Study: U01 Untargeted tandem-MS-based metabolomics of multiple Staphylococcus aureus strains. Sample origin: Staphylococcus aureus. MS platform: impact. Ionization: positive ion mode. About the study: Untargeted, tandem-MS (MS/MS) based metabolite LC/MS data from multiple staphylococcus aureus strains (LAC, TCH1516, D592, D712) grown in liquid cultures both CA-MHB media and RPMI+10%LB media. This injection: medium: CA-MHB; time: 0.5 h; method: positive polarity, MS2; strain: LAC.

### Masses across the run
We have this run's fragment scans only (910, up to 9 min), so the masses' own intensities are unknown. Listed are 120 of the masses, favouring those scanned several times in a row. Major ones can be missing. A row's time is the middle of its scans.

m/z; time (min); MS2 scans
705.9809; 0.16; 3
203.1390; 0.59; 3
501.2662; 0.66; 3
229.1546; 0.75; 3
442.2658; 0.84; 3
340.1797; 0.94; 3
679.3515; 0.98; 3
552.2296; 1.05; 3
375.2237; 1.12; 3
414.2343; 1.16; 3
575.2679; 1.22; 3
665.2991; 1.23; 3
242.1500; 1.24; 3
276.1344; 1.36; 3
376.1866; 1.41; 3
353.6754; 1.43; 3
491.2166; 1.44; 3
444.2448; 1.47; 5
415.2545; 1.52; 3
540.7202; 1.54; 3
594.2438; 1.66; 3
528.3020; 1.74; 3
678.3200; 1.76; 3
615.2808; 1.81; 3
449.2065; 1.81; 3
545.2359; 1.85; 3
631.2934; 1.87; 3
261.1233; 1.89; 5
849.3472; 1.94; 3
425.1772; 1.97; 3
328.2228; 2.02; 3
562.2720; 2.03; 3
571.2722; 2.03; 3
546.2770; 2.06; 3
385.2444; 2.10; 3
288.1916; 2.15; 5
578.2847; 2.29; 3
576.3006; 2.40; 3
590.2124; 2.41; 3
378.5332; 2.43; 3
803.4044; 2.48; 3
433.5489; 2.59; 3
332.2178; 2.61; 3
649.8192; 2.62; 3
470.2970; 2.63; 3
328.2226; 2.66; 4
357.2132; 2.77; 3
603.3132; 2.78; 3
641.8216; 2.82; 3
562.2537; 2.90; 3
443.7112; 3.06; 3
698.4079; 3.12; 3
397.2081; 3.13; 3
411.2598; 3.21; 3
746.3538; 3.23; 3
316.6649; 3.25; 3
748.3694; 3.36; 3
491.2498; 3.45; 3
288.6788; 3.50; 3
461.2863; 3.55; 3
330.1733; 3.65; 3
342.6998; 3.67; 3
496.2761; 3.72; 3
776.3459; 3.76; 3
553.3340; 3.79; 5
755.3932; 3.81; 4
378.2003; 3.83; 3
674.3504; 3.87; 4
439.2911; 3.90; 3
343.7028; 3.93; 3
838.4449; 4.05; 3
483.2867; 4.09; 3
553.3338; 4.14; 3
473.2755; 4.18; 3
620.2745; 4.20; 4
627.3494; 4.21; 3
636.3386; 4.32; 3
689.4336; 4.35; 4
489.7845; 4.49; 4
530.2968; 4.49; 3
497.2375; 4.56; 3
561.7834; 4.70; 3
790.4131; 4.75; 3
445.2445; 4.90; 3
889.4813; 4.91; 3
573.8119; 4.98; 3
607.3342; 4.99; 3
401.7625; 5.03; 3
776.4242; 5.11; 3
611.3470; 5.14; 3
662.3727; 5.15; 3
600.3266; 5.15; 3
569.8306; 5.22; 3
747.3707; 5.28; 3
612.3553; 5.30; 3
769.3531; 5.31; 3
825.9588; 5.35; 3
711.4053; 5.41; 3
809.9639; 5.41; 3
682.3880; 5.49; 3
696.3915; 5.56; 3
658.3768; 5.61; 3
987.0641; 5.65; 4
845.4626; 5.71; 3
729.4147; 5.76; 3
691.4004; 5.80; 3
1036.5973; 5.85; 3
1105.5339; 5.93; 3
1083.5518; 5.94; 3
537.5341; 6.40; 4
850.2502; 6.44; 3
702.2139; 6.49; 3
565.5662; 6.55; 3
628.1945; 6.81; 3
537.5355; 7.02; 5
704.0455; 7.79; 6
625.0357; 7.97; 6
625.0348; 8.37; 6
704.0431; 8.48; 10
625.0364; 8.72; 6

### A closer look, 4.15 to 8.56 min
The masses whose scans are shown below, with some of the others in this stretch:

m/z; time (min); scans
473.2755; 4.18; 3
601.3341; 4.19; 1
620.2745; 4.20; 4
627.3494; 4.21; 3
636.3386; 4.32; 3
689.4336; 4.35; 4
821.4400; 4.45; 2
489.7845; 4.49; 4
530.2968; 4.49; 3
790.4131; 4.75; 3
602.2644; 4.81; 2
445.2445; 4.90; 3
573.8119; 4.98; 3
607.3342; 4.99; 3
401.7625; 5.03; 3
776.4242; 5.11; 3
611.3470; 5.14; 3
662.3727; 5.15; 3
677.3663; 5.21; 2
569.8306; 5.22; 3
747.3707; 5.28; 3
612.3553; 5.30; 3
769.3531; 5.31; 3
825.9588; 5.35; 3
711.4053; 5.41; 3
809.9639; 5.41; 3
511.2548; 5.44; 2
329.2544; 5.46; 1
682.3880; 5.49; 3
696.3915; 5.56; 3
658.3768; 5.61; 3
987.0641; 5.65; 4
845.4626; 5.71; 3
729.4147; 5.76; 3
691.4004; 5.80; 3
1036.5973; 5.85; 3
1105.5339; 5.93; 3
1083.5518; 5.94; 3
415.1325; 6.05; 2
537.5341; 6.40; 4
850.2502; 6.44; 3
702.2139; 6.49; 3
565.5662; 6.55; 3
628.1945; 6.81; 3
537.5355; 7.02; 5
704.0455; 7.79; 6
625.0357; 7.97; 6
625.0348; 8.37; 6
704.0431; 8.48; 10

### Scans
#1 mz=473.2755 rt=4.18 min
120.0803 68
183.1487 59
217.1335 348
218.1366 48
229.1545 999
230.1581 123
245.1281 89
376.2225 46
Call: Likely formula C25H36N4O5 ([M+H]+, ion C25H37N4O5+).
Peaks:
m/z 376.2225 C20H30N3O4+ (loss of C5H7NO)
m/z 245.1281 C14H17N2O2+
m/z 229.1545 C11H21N2O3+
m/z 217.1335 C13H17N2O+
m/z 183.1487 C10H19N2O+
m/z 120.0803 C8H10N+
Chance of each structure for C25H36N4O5 [M+H]+:
19% CCC(C)C(NC(=O)C1CCCN1C(=O)C(Cc1ccccc1)NC(=O)C1CCCN1)C(=O)O (in silico)
3% CC(C)CC(NC(=O)C1CCCN1C(=O)C(Cc1ccccc1)NC(=O)C1CCCN1)C(=O)O (in silico)
78% none of these

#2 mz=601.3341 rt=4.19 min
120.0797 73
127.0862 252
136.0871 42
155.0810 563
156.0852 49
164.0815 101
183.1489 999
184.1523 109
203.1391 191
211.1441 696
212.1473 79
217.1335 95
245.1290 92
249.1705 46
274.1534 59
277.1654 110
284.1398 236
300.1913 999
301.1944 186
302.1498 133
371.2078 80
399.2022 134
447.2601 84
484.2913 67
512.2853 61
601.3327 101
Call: Likely formula C30H44N6O7 ([M+H]+, ion C30H45N6O7+). Class: Polypeptides.
Peaks:
m/z 601.3327 precursor
m/z 512.2853 C27H38N5O5+ (loss of C3H7NO2)
m/z 484.2913 C26H38N5O4+
m/z 399.2022 C21H27N4O4+
m/z 300.1913 C14H26N3O4+
m/z 274.1534 C15H20N3O2+
m/z 245.1290 C14H17N2O2+
m/z 217.1335 C13H17N2O+
m/z 211.1441 C11H19N2O2+
m/z 203.1391 C9H19N2O3+
m/z 183.1489 C10H19N2O+
m/z 164.0815 C8H10N3O+
m/z 155.0810 C7H11N2O2+
m/z 136.0871 C7H10N3+
m/z 127.0862 C6H11N2O+
m/z 120.0797 C8H10N+
Chance of each structure for C30H44N6O7 [M+H]+:
8% CC(C)CC(NC(=O)C1CCCN1C(=O)C(Cc1ccccc1)NC(=O)C1CCCN1C(=O)CN)C(=O)NC(C)C(=O)O (in silico)
4% CCC(C)C(NC(=O)C1CCCN1C(=O)C(Cc1ccccc1)NC(=O)C1CCCN1C(=O)CN)C(=O)NC(C)C(=O)O (in silico)
88% none of these

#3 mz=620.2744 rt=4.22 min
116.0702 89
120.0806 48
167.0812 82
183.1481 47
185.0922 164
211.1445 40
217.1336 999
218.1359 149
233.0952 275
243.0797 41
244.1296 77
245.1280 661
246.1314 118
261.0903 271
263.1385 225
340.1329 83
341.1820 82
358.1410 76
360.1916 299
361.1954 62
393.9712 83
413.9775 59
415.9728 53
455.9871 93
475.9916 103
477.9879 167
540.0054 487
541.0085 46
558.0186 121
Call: Likely formula C29H41N5O8S ([M+H]+, ion C29H42N5O8S+). Class: Polypeptides.
Peaks:
m/z 263.1385 C14H19N2O3+
m/z 245.1280 C14H17N2O2+
m/z 217.1336 C13H17N2O+
m/z 211.1445 C11H19N2O2+
m/z 185.0922 C8H13N2O3+
m/z 183.1481 C10H19N2O+
m/z 167.0812 C8H11N2O2+
m/z 120.0806 C8H10N+
m/z 116.0702 C5H10NO2+
Chance of each structure for C29H41N5O8S [M+H]+:
23% CSCCC(NC(=O)C(N)CCC(=O)O)C(=O)N1CCCC1C(=O)NC(Cc1ccccc1)C(=O)N1CCCC1C(=O)O (in silico)
77% none of these

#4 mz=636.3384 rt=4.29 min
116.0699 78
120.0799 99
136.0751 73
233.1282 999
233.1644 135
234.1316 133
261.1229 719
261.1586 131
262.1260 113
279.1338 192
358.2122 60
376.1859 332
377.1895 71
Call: Likely formula C34H45N5O7 ([M+H]+, ion C34H46N5O7+).
Peaks:
m/z 279.1338 C14H19N2O4+
m/z 261.1586 C15H21N2O2+
m/z 261.1229 C14H17N2O3+
m/z 233.1644 C14H21N2O+
m/z 233.1282 C13H17N2O2+
m/z 136.0751 C8H10NO+
m/z 120.0799 C8H10N+
m/z 116.0699 C5H10NO2+
Chance of each structure for C34H45N5O7 [M+H]+:
7% CCC(C)C(NC(=O)C(N)Cc1ccccc1)C(=O)N1CCCC1C(=O)NC(Cc1ccc(O)cc1)C(=O)N1CCCC1C(=O)O (in silico)
5% CC(C)CC(NC(=O)C(N)Cc1ccccc1)C(=O)N1CCCC1C(=O)NC(Cc1ccc(O)cc1)C(=O)N1CCCC1C(=O)O (in silico)
88% none of these

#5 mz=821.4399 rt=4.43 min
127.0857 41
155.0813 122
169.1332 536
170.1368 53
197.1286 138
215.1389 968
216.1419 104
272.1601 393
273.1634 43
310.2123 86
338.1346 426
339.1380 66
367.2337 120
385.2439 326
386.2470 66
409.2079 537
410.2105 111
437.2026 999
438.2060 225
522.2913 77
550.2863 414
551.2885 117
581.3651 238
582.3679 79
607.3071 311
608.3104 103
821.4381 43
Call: Likely formula C38H60N8O12 ([M+H]+, ion C38H61N8O12+). Class: Polypeptides.
Peaks:
m/z 821.4381 precursor
m/z 215.1389 C10H19N2O3+
m/z 197.1286 C10H17N2O2+
m/z 169.1332 C9H17N2O+
m/z 155.0813 C7H11N2O2+
m/z 127.0857 C6H11N2O+
Chance of each structure for C38H60N8O12 [M+H]+:
20% CC(C)CC(NC(=O)C(NC(=O)C1CCCN1C(=O)C(CCC(=O)O)NC(=O)C1CCC(=O)N1)C(C)C)C(=O)NCC(=O)N1CCCC1C(=O)NC(C(=O)O)C(C)C (in silico)
80% none of these

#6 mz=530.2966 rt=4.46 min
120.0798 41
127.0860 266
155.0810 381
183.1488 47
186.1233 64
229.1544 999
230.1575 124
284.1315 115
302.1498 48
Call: Likely formula C27H39N5O6 ([M+H]+, ion C27H40N5O6+). Class: Polypeptides.
Peaks:
m/z 302.1498 C16H20N3O3+
m/z 284.1315 C11H18N5O4+
m/z 229.1544 C11H21N2O3+
m/z 186.1233 C8H16N3O2+
m/z 183.1488 C10H19N2O+
m/z 155.0810 C7H11N2O2+
m/z 127.0860 C6H11N2O+
m/z 120.0798 C8H10N+
Chance of each structure for C27H39N5O6 [M+H]+:
49% CCC(C)C(NC(=O)C1CCCN1C(=O)C(Cc1ccccc1)NC(=O)C1CCCN1C(=O)CN)C(=O)O
21% CC(C)CC(NC(=O)C1CCCN1C(=O)C(Cc1ccccc1)NC(=O)C1CCCN1C(=O)CN)C(=O)O
30% none of these

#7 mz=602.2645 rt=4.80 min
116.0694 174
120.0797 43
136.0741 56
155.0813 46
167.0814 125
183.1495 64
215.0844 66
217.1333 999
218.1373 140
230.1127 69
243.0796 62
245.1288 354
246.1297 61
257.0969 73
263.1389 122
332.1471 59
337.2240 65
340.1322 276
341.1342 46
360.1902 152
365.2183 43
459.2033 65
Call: Likely formula C29H39N5O7S ([M+H]+, ion C29H40N5O7S+).
Peaks:
m/z 230.1127 C9H16N3O4+
m/z 217.1333 C13H17N2O+
m/z 183.1495 C10H19N2O+
m/z 167.0814 C8H11N2O2+
m/z 155.0813 C7H11N2O2+
m/z 136.0741 C8H10NO+
m/z 120.0797 C8H10N+
m/z 116.0694 C5H10NO2+
Chance of each structure for C29H39N5O7S [M+H]+:
22% CSCCC(NC(=O)C1CCC(=O)N1)C(=O)N1CCCC1C(=O)NC(Cc1ccccc1)C(=O)N1CCCC1C(=O)O (in silico)
78% none of these

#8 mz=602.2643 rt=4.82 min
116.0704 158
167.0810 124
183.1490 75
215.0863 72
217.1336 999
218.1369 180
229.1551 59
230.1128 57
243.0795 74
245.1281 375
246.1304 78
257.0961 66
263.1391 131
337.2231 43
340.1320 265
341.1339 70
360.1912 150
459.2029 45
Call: Likely formula C29H39N5O7S ([M+H]+, ion C29H40N5O7S+).
Peaks:
m/z 245.1281 C14H17N2O2+
m/z 230.1128 C9H16N3O4+
m/z 229.1551 C11H21N2O3+
m/z 217.1336 C13H17N2O+
m/z 183.1490 C10H19N2O+
m/z 167.0810 C8H11N2O2+
m/z 116.0704 C5H10NO2+
Chance of each structure for C29H39N5O7S [M+H]+:
22% CSCCC(NC(=O)C1CCC(=O)N1)C(=O)N1CCCC1C(=O)NC(Cc1ccccc1)C(=O)N1CCCC1C(=O)O (in silico)
78% none of these

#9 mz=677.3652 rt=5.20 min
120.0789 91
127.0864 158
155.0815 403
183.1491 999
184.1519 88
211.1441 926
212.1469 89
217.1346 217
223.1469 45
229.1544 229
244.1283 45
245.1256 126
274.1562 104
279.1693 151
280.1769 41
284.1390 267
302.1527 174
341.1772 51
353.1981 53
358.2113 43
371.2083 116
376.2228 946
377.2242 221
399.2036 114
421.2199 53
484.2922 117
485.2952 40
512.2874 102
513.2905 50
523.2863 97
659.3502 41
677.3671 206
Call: Likely formula C36H48N6O7 ([M+H]+, ion C36H49N6O7+). Class: Polypeptides.
Peaks:
m/z 677.3671 precursor
m/z 659.3502 C36H47N6O6+ (loss of H2O)
m/z 358.2113 C20H28N3O3+
m/z 302.1527 C21H20NO+
m/z 284.1390 C16H18N3O2+
m/z 279.1693 C15H23N2O3+
m/z 274.1562 C20H20N+
m/z 244.1283 C10H18N3O4+
m/z 229.1544 C11H21N2O3+
m/z 223.1469 C17H19+
m/z 211.1441 C11H19N2O2+
m/z 183.1491 C10H19N2O+
m/z 155.0815 C7H11N2O2+
m/z 127.0864 C6H11N2O+
m/z 120.0789 C8H10N+

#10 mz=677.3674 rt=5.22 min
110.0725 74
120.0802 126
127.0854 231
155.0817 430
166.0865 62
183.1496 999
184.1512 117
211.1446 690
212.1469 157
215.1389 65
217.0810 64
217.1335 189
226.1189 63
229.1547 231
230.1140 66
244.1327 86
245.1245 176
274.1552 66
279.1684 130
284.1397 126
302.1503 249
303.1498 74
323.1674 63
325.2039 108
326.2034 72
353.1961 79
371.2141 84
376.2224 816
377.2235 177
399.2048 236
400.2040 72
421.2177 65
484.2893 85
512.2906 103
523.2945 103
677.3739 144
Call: Likely formula C36H48N6O7 ([M+H]+, ion C36H49N6O7+). Class: Polypeptides.
Peaks:
m/z 523.2945 C34H39N2O3+
m/z 512.2906 C32H38N3O3+
m/z 400.2040 C18H30N3O7+
m/z 399.2048 C26H27N2O2+
m/z 325.2039 C12H29N4O6+
m/z 303.1498 C20H19N2O+
m/z 279.1684 C15H23N2O3+
m/z 244.1327 C15H18NO2+
m/z 229.1547 C11H21N2O3+
m/z 217.1335 C13H17N2O+
m/z 215.1389 C10H19N2O3+
m/z 211.1446 C11H19N2O2+
m/z 183.1496 C10H19N2O+
m/z 166.0865 C9H12NO2+
m/z 155.0817 C7H11N2O2+
m/z 127.0854 C6H11N2O+
m/z 120.0802 C8H10N+
Chance of each structure for C36H48N6O7 [M+H]+:
7% CC(C)CC(NC(=O)C1CCCN1C(=O)C(Cc1ccccc1)NC(=O)C1CCCN1C(=O)CN)C(=O)NC(Cc1ccccc1)C(=O)O (in silico)
4% CCC(C)C(NC(=O)C1CCCN1C(=O)C(Cc1ccccc1)NC(=O)C1CCCN1C(=O)CN)C(=O)NC(Cc1ccccc1)C(=O)O (in silico)
89% none of these

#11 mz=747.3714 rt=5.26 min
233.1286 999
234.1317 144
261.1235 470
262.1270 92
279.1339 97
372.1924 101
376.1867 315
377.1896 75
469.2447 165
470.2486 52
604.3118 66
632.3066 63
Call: Likely formula C39H50N6O9 ([M+H]+, ion C39H51N6O9+). Class: Polypeptides.
Peaks:
m/z 632.3066 C34H42N5O7+
m/z 261.1235 C14H17N2O3+
m/z 233.1286 C13H17N2O2+

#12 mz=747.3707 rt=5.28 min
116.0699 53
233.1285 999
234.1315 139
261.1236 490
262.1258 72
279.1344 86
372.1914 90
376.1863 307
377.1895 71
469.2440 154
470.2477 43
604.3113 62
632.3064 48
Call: Likely formula C39H50N6O9 ([M+H]+, ion C39H51N6O9+).
Peaks:
m/z 632.3064 C34H42N5O7+
m/z 261.1236 C14H17N2O3+
m/z 233.1285 C13H17N2O2+
m/z 116.0699 C5H10NO2+

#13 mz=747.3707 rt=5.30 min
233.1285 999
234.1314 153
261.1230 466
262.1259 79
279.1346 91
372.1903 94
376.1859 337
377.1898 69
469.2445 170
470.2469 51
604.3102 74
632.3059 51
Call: Likely formula C39H50N6O9 ([M+H]+, ion C39H51N6O9+). Class: Polypeptides.
Peaks:
m/z 632.3059 C34H42N5O7+
m/z 372.1903 C20H26N3O4+
m/z 261.1230 C14H17N2O3+
m/z 233.1285 C13H17N2O2+

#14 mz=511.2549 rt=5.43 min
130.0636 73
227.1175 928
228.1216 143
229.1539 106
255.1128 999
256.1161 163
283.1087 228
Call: Likely formula C27H34N4O6 ([M+H]+, ion C27H35N4O6+).
Peaks:
m/z 283.1087 C16H15N2O3+
m/z 255.1128 C15H15N2O2+
m/z 229.1539 C11H21N2O3+
m/z 227.1175 C14H15N2O+
m/z 130.0636 C9H8N+

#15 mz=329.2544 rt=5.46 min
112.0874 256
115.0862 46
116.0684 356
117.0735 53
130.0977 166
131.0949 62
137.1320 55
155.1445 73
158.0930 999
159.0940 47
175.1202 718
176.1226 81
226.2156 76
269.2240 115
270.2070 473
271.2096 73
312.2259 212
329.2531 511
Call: Putatively C10:0 N-Acyl Arginine (C16H32N4O3, [M+H]+): CCCCCCCCCC(=O)NC(CCCN=C(N)N)C(=O)O.
Peaks:
m/z 329.2531 precursor
m/z 312.2259 C16H30N3O3+ (loss of NH3)
m/z 270.2070 C15H28NO3+ from *CCCC(NC(=O)CCCCCCCCC)C(=O)O
m/z 226.2156 C14H28NO+
m/z 137.1320 C10H17+
m/z 130.0977 C5H12N3O+
m/z 115.0862 C5H11N2O+

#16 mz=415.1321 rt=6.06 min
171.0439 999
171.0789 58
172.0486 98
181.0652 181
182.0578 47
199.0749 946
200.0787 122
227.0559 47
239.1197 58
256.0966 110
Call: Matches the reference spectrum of nafcillin. Formula C21H22N2O5S, ion [M+H]+, structure CCOc1ccc2ccccc2c1C(=O)NC1C(=O)N2C1SC(C)(C)C2C(=O)O. Belongs to Organic acids and derivatives / Carboxylic acids and derivatives.
Peaks:
m/z 256.0966 C15H14NO3+
m/z 182.0578 C12H8NO+
m/z 181.0652 C13H9O+

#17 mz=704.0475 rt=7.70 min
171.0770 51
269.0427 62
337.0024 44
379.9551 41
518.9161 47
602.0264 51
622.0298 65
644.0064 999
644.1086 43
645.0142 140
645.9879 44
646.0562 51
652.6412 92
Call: Level 4: C18H20F3N3O23 | [M+H]+.
Peaks:
m/z 645.0142 C16H16F3N2O22+ (loss of C2H5NO)
m/z 644.0064 C15H16F2N3O23+ (loss of C3H5F)

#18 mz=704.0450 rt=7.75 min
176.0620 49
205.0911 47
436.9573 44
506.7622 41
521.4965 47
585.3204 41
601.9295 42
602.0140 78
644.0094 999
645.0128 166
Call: Formula only (level 4): C19H21ClF3N3O20, [M+H]+.
Peaks:
m/z 644.0094 C18H18ClF3NO19+ (loss of CH4N2O)
m/z 601.9295 C14H8ClF3NO20+

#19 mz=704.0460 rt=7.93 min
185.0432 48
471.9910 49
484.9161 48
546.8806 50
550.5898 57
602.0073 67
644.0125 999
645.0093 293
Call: Level 4: C18H20F3N3O23 | [M+H]+.
Peaks:
m/z 645.0093 C16H16F3N2O22+ (loss of C2H5NO)
m/z 602.0073 C15H15F3NO21+

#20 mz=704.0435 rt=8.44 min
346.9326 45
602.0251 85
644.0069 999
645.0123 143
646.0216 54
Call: Level 4: C19H21ClF3N3O20 | [M+H]+.

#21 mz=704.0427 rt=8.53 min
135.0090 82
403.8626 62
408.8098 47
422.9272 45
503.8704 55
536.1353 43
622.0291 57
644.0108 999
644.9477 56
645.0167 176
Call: The ion is best explained as C25H29BrFKNO14+.
Peaks:
m/z 135.0090 C4H4FO4+

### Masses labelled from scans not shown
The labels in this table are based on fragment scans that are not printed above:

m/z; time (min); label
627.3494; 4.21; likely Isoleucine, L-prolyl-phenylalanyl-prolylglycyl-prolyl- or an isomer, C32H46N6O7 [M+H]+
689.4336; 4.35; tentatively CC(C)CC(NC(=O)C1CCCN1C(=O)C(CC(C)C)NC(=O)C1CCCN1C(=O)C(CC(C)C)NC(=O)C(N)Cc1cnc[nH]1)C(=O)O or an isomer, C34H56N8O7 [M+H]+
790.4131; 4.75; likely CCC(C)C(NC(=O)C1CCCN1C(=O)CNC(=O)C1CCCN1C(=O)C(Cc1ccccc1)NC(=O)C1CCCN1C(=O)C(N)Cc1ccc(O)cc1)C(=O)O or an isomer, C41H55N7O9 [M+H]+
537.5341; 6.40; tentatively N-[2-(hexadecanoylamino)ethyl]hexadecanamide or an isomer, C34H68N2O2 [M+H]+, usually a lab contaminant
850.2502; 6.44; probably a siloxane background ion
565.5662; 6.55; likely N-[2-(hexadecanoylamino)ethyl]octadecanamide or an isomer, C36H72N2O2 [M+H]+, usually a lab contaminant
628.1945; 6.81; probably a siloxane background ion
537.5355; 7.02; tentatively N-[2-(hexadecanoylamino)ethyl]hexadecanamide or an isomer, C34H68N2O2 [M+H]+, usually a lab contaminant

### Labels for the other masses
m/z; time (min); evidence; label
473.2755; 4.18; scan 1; probably C25H36N4O5 [M+H]+
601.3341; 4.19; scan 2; probably C30H44N6O7 [M+H]+
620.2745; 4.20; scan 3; probably C29H41N5O8S [M+H]+
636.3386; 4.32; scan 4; probably C34H45N5O7 [M+H]+
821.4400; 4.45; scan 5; probably C38H60N8O12 [M+H]+
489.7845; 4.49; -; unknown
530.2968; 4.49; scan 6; probably C27H39N5O6 [M+H]+
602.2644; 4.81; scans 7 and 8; probably C29H39N5O7S [M+H]+
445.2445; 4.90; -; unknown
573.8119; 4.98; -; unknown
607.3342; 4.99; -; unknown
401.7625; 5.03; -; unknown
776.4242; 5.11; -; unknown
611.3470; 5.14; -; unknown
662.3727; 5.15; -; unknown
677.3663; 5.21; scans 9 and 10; probably C36H48N6O7 [M+H]+
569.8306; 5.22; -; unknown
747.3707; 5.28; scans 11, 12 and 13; probably C39H50N6O9 [M+H]+
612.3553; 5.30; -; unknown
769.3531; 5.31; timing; probably [M+Na]+ of the molecule that gives 747.3707 (C39H50N6O9)
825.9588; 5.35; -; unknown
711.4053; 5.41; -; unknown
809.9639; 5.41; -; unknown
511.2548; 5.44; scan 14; probably C27H34N4O6 [M+H]+
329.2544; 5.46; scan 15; putatively C10:0 N-Acyl Arginine, C16H32N4O3 [M+H]+
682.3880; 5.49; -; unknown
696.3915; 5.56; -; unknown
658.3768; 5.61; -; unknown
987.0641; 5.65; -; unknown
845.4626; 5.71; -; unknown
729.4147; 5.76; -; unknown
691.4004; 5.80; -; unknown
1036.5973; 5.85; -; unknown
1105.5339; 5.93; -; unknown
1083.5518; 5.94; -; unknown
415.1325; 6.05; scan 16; putatively nafcillin, C21H22N2O5S [M+H]+
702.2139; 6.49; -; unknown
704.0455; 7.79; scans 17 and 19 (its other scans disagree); probably C18H20F3N3O23 [M+H]+
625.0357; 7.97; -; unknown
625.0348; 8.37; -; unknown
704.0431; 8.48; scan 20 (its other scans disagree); probably C19H21ClF3N3O20 [M+H]+

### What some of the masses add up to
- At 5.28 min, 2 masses probably come from one molecule, C39H50N6O9: 747.3707 [M+H]+ and 769.3531 [M+Na]+.